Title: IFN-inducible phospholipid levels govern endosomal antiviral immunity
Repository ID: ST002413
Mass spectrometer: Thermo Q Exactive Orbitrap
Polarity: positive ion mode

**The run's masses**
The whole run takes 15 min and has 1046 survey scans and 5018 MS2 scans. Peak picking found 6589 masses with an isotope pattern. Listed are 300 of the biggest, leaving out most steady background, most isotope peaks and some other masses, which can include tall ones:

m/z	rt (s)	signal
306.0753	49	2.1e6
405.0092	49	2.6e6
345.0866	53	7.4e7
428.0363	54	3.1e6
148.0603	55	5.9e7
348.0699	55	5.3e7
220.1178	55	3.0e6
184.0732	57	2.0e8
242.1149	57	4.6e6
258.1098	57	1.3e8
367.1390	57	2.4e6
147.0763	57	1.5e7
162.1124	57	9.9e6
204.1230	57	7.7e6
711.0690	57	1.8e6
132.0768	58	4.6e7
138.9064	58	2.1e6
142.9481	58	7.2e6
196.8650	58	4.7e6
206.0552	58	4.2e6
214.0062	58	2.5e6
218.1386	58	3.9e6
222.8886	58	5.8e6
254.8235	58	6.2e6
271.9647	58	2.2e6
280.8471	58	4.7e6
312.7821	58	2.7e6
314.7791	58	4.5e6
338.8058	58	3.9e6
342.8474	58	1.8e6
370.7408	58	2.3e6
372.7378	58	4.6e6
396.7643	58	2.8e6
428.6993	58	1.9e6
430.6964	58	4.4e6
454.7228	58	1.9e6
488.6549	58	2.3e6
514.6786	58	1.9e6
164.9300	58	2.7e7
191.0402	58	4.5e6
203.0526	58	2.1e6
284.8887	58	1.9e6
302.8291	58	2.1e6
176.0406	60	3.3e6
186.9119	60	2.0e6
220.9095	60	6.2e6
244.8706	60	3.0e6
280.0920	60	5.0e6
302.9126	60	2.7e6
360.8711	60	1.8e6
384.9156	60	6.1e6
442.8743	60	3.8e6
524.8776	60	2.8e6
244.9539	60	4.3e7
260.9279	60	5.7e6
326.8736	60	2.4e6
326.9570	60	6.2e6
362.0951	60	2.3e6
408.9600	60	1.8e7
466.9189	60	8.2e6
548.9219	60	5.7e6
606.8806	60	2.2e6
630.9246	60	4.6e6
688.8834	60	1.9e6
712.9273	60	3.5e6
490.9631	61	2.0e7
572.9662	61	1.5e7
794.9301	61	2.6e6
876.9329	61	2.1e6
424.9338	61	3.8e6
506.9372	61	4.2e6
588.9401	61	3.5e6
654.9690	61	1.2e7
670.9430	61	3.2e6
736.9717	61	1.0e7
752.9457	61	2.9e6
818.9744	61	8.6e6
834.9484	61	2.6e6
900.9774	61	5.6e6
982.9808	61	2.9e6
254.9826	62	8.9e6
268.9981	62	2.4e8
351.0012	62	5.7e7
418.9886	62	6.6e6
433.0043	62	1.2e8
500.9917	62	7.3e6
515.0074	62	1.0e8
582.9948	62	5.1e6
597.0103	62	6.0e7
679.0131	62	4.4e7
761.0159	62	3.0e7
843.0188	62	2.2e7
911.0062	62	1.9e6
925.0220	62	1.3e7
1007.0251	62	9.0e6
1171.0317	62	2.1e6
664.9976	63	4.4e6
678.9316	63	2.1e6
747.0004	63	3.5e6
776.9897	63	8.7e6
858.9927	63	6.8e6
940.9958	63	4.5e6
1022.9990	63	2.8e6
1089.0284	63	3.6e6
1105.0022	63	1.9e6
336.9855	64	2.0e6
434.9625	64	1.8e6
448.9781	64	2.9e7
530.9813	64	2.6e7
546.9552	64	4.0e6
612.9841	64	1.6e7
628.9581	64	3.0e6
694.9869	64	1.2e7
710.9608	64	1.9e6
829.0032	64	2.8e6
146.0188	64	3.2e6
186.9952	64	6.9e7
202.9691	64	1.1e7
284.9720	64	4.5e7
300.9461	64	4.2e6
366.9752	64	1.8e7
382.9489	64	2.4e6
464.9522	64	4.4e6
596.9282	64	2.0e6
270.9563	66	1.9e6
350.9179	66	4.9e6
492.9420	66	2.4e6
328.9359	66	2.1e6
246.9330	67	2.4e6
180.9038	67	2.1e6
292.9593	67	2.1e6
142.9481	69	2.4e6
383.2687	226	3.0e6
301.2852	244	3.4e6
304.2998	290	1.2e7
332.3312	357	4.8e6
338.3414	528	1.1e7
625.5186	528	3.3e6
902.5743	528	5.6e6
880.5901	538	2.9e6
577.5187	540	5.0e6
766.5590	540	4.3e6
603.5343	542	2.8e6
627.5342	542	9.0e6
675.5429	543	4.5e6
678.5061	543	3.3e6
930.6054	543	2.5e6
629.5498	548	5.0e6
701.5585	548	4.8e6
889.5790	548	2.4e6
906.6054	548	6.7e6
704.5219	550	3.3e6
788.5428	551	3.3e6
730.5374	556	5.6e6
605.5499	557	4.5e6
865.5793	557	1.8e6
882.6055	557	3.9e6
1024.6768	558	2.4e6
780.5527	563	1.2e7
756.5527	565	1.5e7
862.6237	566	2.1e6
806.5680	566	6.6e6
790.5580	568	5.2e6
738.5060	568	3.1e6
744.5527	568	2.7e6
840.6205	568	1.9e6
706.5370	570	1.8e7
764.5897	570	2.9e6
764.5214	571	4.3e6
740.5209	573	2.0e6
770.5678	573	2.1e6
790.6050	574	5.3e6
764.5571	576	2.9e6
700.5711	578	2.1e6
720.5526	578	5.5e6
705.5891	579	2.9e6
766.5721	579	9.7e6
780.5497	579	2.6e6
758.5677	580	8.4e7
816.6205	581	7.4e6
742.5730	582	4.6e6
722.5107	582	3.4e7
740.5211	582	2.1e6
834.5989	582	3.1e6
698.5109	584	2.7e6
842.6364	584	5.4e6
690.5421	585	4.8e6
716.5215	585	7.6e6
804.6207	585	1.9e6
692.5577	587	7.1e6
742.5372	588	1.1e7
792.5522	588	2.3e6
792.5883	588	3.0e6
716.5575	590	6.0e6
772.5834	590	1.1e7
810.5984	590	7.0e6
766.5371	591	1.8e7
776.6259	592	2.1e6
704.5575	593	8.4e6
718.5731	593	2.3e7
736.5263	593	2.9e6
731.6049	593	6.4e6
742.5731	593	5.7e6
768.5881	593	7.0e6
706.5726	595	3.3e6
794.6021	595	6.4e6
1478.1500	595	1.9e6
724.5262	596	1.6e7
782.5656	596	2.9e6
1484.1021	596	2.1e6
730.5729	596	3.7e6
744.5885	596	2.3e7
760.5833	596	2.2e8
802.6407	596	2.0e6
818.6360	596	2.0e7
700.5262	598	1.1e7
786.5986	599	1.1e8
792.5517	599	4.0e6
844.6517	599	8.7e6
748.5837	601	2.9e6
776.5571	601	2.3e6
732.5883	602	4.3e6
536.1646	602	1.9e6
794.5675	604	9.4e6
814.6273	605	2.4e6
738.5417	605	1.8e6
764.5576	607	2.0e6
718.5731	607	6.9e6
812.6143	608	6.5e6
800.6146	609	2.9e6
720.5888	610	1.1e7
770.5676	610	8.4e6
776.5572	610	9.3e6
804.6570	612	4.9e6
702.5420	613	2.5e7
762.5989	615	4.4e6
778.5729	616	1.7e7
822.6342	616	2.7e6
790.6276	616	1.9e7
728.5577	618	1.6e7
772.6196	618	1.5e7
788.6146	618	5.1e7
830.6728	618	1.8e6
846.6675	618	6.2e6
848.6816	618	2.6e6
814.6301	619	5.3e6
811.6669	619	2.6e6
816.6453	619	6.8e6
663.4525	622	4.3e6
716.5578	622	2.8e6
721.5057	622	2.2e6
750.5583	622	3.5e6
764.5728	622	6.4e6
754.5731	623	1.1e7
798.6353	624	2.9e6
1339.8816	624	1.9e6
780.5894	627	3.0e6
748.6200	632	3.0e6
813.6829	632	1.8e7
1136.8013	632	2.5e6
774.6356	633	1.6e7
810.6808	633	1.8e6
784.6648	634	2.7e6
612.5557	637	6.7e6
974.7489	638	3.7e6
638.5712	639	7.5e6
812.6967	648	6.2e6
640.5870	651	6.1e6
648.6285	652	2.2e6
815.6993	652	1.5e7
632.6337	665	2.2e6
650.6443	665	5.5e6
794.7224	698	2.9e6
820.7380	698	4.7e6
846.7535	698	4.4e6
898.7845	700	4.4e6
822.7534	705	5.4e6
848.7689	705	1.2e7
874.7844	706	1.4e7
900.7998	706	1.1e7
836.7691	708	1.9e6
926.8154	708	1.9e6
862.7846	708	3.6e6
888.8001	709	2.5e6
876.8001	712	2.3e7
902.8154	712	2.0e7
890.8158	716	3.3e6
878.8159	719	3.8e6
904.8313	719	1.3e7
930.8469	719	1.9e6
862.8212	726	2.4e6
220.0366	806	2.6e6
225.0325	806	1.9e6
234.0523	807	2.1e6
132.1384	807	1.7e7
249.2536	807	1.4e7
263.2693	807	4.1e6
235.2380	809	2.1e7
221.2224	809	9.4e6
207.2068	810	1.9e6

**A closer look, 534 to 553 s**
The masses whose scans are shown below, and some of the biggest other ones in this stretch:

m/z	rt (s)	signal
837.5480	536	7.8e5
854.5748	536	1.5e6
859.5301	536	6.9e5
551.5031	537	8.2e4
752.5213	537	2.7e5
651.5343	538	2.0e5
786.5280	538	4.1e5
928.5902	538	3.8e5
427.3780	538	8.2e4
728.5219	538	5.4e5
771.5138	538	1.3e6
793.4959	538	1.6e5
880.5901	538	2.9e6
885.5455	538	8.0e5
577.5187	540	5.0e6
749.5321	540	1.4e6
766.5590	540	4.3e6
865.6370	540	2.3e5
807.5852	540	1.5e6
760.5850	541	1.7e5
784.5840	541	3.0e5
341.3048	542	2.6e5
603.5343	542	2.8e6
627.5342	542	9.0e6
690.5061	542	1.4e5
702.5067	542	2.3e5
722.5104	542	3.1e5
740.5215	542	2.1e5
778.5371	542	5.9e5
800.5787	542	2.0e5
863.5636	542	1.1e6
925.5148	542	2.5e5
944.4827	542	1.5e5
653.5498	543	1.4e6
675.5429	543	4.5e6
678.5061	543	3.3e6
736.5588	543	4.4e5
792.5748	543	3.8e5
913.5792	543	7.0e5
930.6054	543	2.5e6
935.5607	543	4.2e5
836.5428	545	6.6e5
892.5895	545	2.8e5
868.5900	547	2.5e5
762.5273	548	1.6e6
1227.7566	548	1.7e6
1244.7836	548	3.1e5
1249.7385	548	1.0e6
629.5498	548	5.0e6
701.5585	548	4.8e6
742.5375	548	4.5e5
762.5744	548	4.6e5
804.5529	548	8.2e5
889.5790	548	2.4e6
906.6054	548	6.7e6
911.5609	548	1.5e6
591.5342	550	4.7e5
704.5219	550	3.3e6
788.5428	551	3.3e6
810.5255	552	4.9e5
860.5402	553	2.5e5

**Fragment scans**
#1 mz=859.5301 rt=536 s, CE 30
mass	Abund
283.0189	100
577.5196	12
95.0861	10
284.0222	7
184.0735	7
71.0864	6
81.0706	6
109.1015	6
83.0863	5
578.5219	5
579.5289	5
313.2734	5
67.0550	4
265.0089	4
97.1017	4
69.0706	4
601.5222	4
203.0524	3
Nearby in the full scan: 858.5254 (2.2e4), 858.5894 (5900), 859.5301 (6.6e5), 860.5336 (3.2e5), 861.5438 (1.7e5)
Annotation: C43H81NaO13P+; most likely C43H81O13P as [M+Na]+. No structure assigned. (p = 0.92).
Annotated peaks:
- 283.0189 C6H13NaO9P+
- 265.0089 C6H11NaO8P+
- 109.1015 C8H13+
- 95.0861 C7H11+
- 83.0863 C6H11+
- 81.0706 C6H9+
- 71.0864 C5H11+
- 67.0550 C5H7+

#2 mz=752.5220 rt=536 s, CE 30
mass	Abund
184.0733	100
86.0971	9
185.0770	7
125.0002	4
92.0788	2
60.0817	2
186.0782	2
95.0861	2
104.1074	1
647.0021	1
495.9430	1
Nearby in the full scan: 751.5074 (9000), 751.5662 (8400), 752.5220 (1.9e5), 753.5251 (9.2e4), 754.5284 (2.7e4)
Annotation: [M+H]+ of PC 34:5, C42H74NO8P (rule-based lipid annotation). Only the total of carbons and double bonds is known.
Annotated peaks:
- 184.0733 C5H15NO4P+
- 125.0002 C2H6O4P+
- 86.0971 C5H12N+

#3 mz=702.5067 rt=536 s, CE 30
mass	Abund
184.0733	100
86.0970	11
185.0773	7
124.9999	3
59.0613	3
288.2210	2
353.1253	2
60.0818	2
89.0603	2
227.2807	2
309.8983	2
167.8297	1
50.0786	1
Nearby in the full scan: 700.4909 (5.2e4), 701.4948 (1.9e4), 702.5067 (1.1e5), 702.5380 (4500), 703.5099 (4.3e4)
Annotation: Lipid: PC 30:2 (C38H72NO8P, [M+H]+).
Annotated peaks:
- 184.0733 C5H15NO4P+
- 86.0970 C5H12N+

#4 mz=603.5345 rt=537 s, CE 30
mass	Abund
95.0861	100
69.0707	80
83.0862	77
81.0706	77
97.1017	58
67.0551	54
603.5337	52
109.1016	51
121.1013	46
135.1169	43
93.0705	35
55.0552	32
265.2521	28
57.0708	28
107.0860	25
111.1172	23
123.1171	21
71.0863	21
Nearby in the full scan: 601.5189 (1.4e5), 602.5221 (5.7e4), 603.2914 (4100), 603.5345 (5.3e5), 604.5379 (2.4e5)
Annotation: The ion is C39H71O4+. (p = 1.00).
Annotated peaks:
- 603.5337 C39H71O4+ precursor
- 135.1169 C10H15+
- 123.1171 C9H15+
- 121.1013 C9H13+
- 111.1172 C8H15+
- 109.1016 C8H13+
- 107.0860 C8H11+
- 97.1017 C7H13+
- 95.0861 C7H11+
- 93.0705 C7H9+
- 83.0862 C6H11+
- 81.0706 C6H9+
- 71.0863 C5H11+
- 69.0707 C5H9+
- 67.0551 C5H7+
- 57.0708 C4H9+
- 55.0552 C4H7+

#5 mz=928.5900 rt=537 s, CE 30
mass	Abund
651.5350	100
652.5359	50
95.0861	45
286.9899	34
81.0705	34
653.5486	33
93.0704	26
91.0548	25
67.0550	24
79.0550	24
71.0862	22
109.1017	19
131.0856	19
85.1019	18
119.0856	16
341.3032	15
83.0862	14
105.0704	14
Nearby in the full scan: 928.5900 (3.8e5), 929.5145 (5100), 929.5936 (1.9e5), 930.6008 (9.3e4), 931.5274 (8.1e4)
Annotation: Fragments are those of a phosphatidylinositol. Mass fits PI 40:6, C49H83O13P, as [M+NH4]+. Only the total of carbons and double bonds is known.
Annotated peaks:
- 653.5486 C36H78O7P+
- 131.0856 C10H11+
- 119.0856 C9H11+
- 109.1017 C8H13+
- 105.0704 C8H9+
- 95.0861 C7H11+
- 93.0704 C7H9+
- 91.0548 C7H7+
- 85.1019 C6H13+
- 83.0862 C6H11+
- 81.0705 C6H9+
- 79.0550 C6H7+
- 71.0862 C5H11+
- 67.0550 C5H7+

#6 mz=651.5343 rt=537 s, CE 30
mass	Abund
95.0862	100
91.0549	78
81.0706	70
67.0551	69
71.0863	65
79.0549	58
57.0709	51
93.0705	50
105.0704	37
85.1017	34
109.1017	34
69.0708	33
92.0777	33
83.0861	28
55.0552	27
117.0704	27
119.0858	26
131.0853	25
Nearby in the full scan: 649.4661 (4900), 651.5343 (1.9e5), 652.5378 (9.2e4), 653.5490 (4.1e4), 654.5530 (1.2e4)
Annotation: Comes out with scan 5, which has this ion among its fragments, so it may be a piece formed before the scan. From this scan alone: Ion formula probably C43H71O4+.
Annotated peaks:
- 131.0853 C10H11+
- 119.0858 C9H11+
- 117.0704 C9H9+
- 109.1017 C8H13+
- 105.0704 C8H9+
- 95.0862 C7H11+
- 93.0705 C7H9+
- 91.0549 C7H7+
- 85.1017 C6H13+
- 83.0861 C6H11+
- 81.0706 C6H9+
- 79.0549 C6H7+
- 71.0863 C5H11+
- 69.0708 C5H9+
- 67.0551 C5H7+
- 57.0709 C4H9+
- 55.0552 C4H7+

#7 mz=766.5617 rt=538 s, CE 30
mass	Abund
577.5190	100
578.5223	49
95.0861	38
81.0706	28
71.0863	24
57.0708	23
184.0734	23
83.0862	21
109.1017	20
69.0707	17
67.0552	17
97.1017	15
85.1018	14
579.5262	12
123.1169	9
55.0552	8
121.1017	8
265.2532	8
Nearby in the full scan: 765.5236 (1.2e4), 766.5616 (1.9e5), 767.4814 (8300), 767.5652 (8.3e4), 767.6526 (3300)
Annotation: Ion formula probably C40H81NO10P+. (p = 0.80).
Annotated peaks:
- 577.5190 C37H69O4+
- 265.2532 C18H33O+
- 184.0734 C5H15NO4P+
- 123.1169 C9H15+
- 121.1017 C9H13+
- 109.1017 C8H13+
- 97.1017 C7H13+
- 95.0861 C7H11+
- 85.1018 C6H13+
- 83.0862 C6H11+
- 81.0706 C6H9+
- 71.0863 C5H11+
- 69.0707 C5H9+
- 67.0552 C5H7+
- 57.0708 C4H9+
- 55.0552 C4H7+

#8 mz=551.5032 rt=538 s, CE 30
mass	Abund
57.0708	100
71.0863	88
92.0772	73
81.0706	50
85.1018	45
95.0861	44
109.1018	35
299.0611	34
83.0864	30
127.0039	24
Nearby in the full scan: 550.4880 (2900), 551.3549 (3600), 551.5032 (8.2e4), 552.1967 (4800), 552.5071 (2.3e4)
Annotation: Ion formula probably C35H67O4+.
Annotated peaks:
- 109.1018 C8H13+
- 95.0861 C7H11+
- 85.1018 C6H13+
- 83.0864 C6H11+
- 81.0706 C6H9+
- 71.0863 C5H11+
- 57.0708 C4H9+

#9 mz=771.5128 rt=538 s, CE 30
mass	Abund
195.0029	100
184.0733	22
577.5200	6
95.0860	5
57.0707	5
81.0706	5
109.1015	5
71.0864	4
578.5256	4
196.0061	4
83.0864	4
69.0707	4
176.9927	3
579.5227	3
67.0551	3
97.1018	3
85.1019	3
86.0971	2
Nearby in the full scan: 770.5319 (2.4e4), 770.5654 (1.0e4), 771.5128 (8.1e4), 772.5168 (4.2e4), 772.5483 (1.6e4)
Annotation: Appears at about the same time as scan 7, and the two masses fit one molecule, C40H77O10P, as [M+NH4]+ there and [M+Na]+ here. So this ion is probably C40H77NaO10P+.
Annotated peaks:
- 195.0029 C3H9NaO6P+
- 109.1015 C8H13+
- 95.0860 C7H11+
- 81.0706 C6H9+
- 71.0864 C5H11+
- 57.0707 C4H9+

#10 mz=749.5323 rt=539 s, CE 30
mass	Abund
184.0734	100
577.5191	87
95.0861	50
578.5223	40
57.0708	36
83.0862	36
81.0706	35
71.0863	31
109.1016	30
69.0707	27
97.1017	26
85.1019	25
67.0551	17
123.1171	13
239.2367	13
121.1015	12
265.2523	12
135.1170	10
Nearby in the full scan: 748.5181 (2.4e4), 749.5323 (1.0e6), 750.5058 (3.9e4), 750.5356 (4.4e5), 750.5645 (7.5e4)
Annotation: Elutes with scan 7, and the two masses fit one molecule, C40H77O10P, as [M+NH4]+ there and [M+H]+ here. Going by this scan only: Candidate ion formulas, none certain: C40H78O10P+, score 0.81. If right, neutral C40H77O10P, [M+H]+. Assuming C40H78O10P+: fragment formulas: 577.5191 C37H69O4+, 135.1170 C10H15+, 123.1171 C9H15+, 121.1015 C9H13+, 109.1016 C8H13+, 97.1017 C7H13+, 95.0861 C7H11+, 85.1019 C6H13+, 83.0862 C6H11+, 81.0706 C6H9+, 71.0863 C5H11+, 69.0707 C5H9+, 67.0551 C5H7+, 57.0708 C4H9+. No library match.

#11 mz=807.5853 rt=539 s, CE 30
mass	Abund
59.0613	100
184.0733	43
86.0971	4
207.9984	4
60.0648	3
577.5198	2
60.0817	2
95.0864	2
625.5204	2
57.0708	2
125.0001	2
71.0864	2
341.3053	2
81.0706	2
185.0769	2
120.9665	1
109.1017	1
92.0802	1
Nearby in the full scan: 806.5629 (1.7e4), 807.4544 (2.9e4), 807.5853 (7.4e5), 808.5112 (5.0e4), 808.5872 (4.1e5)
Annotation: Ion formula probably C42H84N2O10P+. This ion alone may not settle the call. (p = 0.83).
Annotated peaks:
- 184.0733 C5H15NO4P+
- 59.0613 C2H7N2+

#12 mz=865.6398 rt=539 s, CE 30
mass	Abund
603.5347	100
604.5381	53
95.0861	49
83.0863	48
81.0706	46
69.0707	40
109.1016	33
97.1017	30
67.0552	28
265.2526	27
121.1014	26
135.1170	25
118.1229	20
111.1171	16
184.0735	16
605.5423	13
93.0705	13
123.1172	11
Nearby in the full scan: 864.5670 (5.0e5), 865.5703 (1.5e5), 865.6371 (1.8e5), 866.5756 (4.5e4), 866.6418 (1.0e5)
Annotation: Small ions: 135.1170 C10H15+, 123.1172 C9H15+, 121.1014 C9H13+, 118.1229 C6H16NO+, 111.1171 C8H15+, 109.1016 C8H13+, 97.1017 C7H13+, 95.0861 C7H11+, 93.0705 C7H9+, 83.0863 C6H11+, 81.0706 C6H9+, 69.0707 C5H9+, 67.0552 C5H7+. No formula scored well. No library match.

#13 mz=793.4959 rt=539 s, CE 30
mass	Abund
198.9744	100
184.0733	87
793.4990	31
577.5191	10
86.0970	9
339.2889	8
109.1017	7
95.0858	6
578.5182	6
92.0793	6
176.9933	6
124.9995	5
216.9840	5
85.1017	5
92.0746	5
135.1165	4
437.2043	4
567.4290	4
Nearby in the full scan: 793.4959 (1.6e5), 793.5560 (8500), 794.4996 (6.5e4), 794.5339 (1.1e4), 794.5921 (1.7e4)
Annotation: Appears at about the same time as scan 7, and together they fit one molecule, C40H77O10P, as [M+NH4]+ there and [M+2Na-H]+ here. Without that clue: Small ions: 109.1017 C8H13+, 95.0858 C7H11+, 86.0970 C5H12N+, 85.1017 C6H13+. No formula scored well. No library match.

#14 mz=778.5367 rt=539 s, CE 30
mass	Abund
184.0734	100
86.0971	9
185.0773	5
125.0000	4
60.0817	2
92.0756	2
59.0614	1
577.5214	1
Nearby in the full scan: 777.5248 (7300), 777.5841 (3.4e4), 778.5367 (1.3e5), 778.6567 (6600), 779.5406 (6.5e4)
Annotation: [M+H]+ of PC 36:6, C44H76NO8P (rule-based lipid annotation).
Annotated peaks:
- 184.0734 C5H15NO4P+
- 86.0971 C5H12N+

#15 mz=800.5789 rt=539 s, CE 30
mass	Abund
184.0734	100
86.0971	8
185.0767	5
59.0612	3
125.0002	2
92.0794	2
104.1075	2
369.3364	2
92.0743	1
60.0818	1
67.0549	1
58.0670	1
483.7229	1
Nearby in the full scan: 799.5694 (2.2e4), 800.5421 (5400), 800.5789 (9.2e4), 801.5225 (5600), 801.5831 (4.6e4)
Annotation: Ion formula probably C44H83NO9P+. (p = 0.88).
Annotated peaks:
- 184.0734 C5H15NO4P+
- 86.0971 C5H12N+

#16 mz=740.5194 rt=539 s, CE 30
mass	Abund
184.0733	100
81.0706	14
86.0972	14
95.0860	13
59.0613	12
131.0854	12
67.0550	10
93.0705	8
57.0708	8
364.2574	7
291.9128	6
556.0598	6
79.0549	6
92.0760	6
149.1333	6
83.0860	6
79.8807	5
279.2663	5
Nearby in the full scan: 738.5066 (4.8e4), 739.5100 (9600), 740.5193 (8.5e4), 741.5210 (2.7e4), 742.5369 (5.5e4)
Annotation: The ion is C41H75NO8P+. (p = 0.96). Class: Glycerophospholipids. A better scan would help confirm this.
Annotated peaks:
- 184.0733 C5H15NO4P+
- 149.1333 C11H17+
- 131.0854 C10H11+
- 95.0860 C7H11+
- 93.0705 C7H9+
- 86.0972 C5H12N+
- 83.0860 C6H11+
- 81.0706 C6H9+
- 79.0549 C6H7+
- 67.0550 C5H7+
- 57.0708 C4H9+

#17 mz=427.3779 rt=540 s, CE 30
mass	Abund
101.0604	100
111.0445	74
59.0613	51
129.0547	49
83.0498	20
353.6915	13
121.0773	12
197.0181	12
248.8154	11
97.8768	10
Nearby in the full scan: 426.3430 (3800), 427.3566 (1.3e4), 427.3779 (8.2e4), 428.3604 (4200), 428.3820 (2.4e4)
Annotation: C26H51O4+; most likely C26H50O4 as [M+H]+. No structure assigned. (p = 0.94).
Chance of each structure for C26H50O4 [M+H]+:
- 0.21 bis(8-methylnonyl) hexanedioate, CC(C)CCCCCCCOC(=O)CCCCC(=O)OCCCCCCCC(C)C
- 0.08 didecyl hexanedioate, CCCCCCCCCCOC(=O)CCCCC(=O)OCCCCCCCCCC
- 0.03 bis(5-methyl-2-propan-2-ylhexyl) hexanedioate, CC(C)CCC(COC(=O)CCCCC(=O)OCC(CCC(C)C)C(C)C)C(C)C
- 0.68 other
Annotated peaks:
- 129.0547 C6H9O3+
- 111.0445 C6H7O2+
- 101.0604 C5H9O2+
- 83.0498 C5H7O+

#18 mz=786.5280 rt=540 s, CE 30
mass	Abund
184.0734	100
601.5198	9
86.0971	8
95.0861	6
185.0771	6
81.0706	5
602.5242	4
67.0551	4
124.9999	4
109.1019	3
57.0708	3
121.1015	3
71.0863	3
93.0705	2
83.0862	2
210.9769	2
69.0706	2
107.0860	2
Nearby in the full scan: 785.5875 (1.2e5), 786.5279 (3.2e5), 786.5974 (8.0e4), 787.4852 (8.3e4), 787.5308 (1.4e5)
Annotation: C42H77NO10P+; most likely C42H76NO10P as [M+H]+. No structure assigned. (p = 0.96).
Annotated peaks:
- 601.5198 C39H69O4+
- 184.0734 C5H15NO4P+
- 124.9999 C2H6O4P+
- 95.0861 C7H11+
- 86.0971 C5H12N+
- 81.0706 C6H9+
- 67.0551 C5H7+

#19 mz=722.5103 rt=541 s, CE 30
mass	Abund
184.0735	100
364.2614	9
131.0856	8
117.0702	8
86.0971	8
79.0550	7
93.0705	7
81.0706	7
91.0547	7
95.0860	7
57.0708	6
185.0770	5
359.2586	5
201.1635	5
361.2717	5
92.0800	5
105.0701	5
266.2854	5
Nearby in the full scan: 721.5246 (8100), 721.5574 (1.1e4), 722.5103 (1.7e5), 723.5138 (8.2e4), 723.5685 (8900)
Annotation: Ion formula probably C41H73NO7P+. (p = 0.61).
Annotated peaks:
- 364.2614 C18H39NO4P+
- 359.2586 C23H35O3+
- 266.2854 C18H36N+
- 184.0735 C5H15NO4P+
- 131.0856 C10H11+
- 117.0702 C9H9+
- 105.0701 C8H9+
- 95.0860 C7H11+
- 93.0705 C7H9+
- 91.0547 C7H7+
- 86.0971 C5H12N+
- 81.0706 C6H9+
- 79.0550 C6H7+
- 57.0708 C4H9+

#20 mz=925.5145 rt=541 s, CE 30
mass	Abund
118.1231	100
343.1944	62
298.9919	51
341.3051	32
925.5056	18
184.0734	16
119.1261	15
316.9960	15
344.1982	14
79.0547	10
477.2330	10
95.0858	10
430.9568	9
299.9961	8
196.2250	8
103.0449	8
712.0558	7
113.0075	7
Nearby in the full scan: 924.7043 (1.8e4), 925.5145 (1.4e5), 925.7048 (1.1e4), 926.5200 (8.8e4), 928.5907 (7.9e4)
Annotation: Small ions: 118.1231 C6H16NO+, 95.0858 C7H11+, 79.0547 C6H7+. No formula scored well. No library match.

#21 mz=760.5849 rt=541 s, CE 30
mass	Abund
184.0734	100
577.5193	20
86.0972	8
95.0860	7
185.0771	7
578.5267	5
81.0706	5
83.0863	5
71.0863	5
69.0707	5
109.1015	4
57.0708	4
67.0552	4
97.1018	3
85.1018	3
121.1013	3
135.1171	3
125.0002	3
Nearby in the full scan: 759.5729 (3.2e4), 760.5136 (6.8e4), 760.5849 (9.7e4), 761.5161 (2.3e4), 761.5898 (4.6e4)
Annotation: Lipid: PC 34:1 (C42H82NO8P, [M+H]+).
Annotated peaks:
- 577.5193 C37H69O4+
- 184.0734 C5H15NO4P+
- 109.1015 C8H13+
- 95.0860 C7H11+
- 86.0972 C5H12N+
- 83.0863 C6H11+
- 81.0706 C6H9+
- 71.0863 C5H11+
- 69.0707 C5H9+
- 67.0552 C5H7+
- 57.0708 C4H9+

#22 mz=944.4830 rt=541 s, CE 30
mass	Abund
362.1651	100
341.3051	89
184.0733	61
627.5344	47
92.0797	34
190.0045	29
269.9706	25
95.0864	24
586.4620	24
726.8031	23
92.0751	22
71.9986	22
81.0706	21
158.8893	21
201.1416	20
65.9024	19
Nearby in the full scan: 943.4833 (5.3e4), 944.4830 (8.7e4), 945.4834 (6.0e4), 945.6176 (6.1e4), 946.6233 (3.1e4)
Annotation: Small ions: 95.0864 C7H11+, 81.0706 C6H9+. No formula scored well. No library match.

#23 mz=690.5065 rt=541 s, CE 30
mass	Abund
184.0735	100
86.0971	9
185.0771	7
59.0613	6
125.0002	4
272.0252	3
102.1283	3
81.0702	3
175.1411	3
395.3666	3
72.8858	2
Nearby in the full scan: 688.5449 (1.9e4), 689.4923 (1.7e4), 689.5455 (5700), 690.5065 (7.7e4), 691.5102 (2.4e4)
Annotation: Level 3: PC 29:1 | C37H72NO8P | [M+H]+.
Annotated peaks:
- 184.0735 C5H15NO4P+
- 86.0971 C5H12N+

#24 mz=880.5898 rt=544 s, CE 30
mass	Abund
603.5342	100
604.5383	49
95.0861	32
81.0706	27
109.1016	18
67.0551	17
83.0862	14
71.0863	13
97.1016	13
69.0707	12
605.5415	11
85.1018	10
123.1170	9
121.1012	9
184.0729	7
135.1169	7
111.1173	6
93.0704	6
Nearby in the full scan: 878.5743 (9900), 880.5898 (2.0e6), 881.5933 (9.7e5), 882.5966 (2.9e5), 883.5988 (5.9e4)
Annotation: Lipid: PI 36:2 (C45H83O13P, [M+NH4]+). Sum composition; the individual chains are not resolved.
Annotated peaks:
- 135.1169 C10H15+
- 123.1170 C9H15+
- 121.1012 C9H13+
- 111.1173 C8H15+
- 109.1016 C8H13+
- 97.1016 C7H13+
- 95.0861 C7H11+
- 93.0704 C7H9+
- 85.1018 C6H13+
- 83.0862 C6H11+
- 81.0706 C6H9+
- 71.0863 C5H11+
- 69.0707 C5H9+
- 67.0551 C5H7+

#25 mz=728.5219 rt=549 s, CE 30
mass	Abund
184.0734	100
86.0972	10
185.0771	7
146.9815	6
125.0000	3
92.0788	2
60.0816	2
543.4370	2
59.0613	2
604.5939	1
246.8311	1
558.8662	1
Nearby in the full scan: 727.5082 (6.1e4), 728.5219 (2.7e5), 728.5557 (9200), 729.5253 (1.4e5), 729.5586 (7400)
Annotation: C40H75NO8P+; most likely C40H74NO8P as [M+H]+. No structure assigned. (p = 0.91).
Annotated peaks:
- 184.0734 C5H15NO4P+
- 86.0972 C5H12N+

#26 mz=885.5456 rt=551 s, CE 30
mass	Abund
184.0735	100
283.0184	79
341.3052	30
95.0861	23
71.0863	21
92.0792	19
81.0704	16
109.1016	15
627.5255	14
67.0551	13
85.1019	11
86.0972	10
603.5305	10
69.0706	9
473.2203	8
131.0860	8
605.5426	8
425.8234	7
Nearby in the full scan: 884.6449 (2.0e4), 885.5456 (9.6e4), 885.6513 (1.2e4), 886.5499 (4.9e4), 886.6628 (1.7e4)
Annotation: Comes out with scan 24, and the two masses fit one molecule, C45H83O13P, as [M+NH4]+ there and [M+Na]+ here. From this scan alone: Small ions: 131.0860 C10H11+, 109.1016 C8H13+, 95.0861 C7H11+, 86.0972 C5H12N+, 85.1019 C6H13+, 81.0704 C6H9+, 71.0863 C5H11+, 69.0706 C5H9+, 67.0551 C5H7+. No formula scored well. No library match.

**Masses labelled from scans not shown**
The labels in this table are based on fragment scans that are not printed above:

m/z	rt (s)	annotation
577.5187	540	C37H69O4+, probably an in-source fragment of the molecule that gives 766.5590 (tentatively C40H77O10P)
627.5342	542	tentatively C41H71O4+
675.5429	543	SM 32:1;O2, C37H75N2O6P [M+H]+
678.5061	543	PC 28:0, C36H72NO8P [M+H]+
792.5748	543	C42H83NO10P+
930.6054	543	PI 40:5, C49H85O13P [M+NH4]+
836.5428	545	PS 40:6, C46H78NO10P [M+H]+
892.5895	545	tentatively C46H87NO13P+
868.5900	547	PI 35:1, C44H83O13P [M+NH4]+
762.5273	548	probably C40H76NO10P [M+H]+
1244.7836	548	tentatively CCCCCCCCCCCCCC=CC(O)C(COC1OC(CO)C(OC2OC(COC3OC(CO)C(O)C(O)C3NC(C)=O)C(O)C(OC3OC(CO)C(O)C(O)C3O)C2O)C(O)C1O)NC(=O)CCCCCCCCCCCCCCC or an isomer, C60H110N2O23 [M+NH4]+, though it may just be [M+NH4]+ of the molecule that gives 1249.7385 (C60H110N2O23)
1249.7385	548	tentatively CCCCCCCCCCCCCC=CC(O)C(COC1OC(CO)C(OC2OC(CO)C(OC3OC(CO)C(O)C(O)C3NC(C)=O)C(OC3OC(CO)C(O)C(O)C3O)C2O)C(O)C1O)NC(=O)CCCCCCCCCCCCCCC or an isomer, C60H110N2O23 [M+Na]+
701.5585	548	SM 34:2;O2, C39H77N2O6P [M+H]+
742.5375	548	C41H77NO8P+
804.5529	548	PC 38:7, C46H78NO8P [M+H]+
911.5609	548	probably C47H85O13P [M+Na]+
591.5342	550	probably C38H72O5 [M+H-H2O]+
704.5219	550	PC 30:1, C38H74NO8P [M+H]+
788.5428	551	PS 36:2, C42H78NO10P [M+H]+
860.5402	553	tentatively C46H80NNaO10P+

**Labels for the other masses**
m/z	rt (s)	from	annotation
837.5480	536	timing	probably [M+H]+ of the molecule that gives 859.5301 (C43H81O13P)
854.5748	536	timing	probably [M+NH4]+ of the molecule that gives 859.5301 (C43H81O13P)
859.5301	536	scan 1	probably C43H81O13P [M+Na]+
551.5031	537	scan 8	tentatively C35H67O4+
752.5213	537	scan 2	PC 34:5, C42H74NO8P [M+H]+
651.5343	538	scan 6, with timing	C43H71O4+, probably an in-source fragment of the molecule that gives 928.5902 (PI 40:6)
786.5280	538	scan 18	probably C42H76NO10P [M+H]+
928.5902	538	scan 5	PI 40:6, C49H83O13P [M+NH4]+
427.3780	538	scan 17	probably C26H50O4 [M+H]+
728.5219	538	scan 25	probably C40H74NO8P [M+H]+
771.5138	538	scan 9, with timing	probably [M+Na]+ of the molecule that gives 766.5590 (tentatively C40H77O10P)
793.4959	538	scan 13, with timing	probably [M+2Na-H]+ of the molecule that gives 766.5590 (tentatively C40H77O10P)
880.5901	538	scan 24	PI 36:2, C45H83O13P [M+NH4]+
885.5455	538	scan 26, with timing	probably [M+Na]+ of the molecule that gives 880.5901 (PI 36:2)
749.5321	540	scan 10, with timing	probably [M+H]+ of the molecule that gives 766.5590 (tentatively C40H77O10P)
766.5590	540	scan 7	tentatively C40H81NO10P+, which with 749.5321, 771.5138, 793.4959 and 577.5187 fits [M+NH4]+ of C40H77O10P
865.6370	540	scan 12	unknown
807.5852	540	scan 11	tentatively C42H84N2O10P+
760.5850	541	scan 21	PC 34:1, C42H82NO8P [M+H]+
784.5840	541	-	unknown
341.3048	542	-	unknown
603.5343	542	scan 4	C39H71O4+
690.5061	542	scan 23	PC 29:1, C37H72NO8P [M+H]+
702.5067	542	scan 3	PC 30:2, C38H72NO8P [M+H]+
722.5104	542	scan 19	tentatively C41H73NO7P+
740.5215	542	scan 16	probably C41H75NO8P+
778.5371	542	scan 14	PC 36:6, C44H76NO8P [M+H]+
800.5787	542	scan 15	tentatively C44H83NO9P+
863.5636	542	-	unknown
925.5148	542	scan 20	unknown
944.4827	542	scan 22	unknown
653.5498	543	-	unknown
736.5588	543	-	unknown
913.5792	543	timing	probably [M+H]+ of the molecule that gives 930.6054 (PI 40:5)
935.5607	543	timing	probably [M+Na]+ of the molecule that gives 930.6054 (PI 40:5)
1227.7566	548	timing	probably [M+H]+ of the molecule that gives 1249.7385 (C60H110N2O23)
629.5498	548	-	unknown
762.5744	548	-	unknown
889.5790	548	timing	probably [M+H]+ of the molecule that gives 911.5609 (C47H85O13P)
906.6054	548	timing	probably [M+NH4]+ of the molecule that gives 911.5609 (C47H85O13P)
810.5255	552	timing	probably [M+Na]+ of the molecule that gives 788.5428 (PS 36:2)

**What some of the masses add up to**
- At 536 s, 3 masses probably come from one molecule, C43H81O13P: 859.5301 [M+Na]+, 837.5480 [M+H]+ and 854.5748 [M+NH4]+.
- At 538 s, 2 masses probably come from one molecule, PI 40:6 (C49H83O13P): 928.5902 [M+NH4]+ and 651.5343 fragment.
- At 538 s, 2 masses probably come from one molecule, PI 36:2 (C45H83O13P): 880.5901 [M+NH4]+ and 885.5455 [M+Na]+.
- At 540 s, 5 masses probably come from one molecule, C40H77O10P: 766.5590 [M+NH4]+, 749.5321 [M+H]+, 771.5138 [M+Na]+, 793.4959 [M+2Na-H]+ and 577.5187 fragment.
- At 543 s, 3 masses probably come from one molecule, PI 40:5 (C49H85O13P): 930.6054 [M+NH4]+, 913.5792 [M+H]+ and 935.5607 [M+Na]+.
- At 548 s, 2 masses probably come from one molecule, tentatively CCCCCCCCCCCCCC=CC(O)C(COC1OC(CO)C(OC2OC(CO)C(OC3OC(CO)C(O)C(O)C3NC(C)=O)C(OC3OC(CO)C(O)C(O)C3O)C2O)C(O)C1O)NC(=O)CCCCCCCCCCCCCCC or an isomer (C60H110N2O23): 1249.7385 [M+Na]+ and 1227.7566 [M+H]+.
- At 548 s, 3 masses probably come from one molecule, C47H85O13P: 911.5609 [M+Na]+, 889.5790 [M+H]+ and 906.6054 [M+NH4]+.
- At 551 s, 2 masses probably come from one molecule, PS 36:2 (C42H78NO10P): 788.5428 [M+H]+ and 810.5255 [M+Na]+.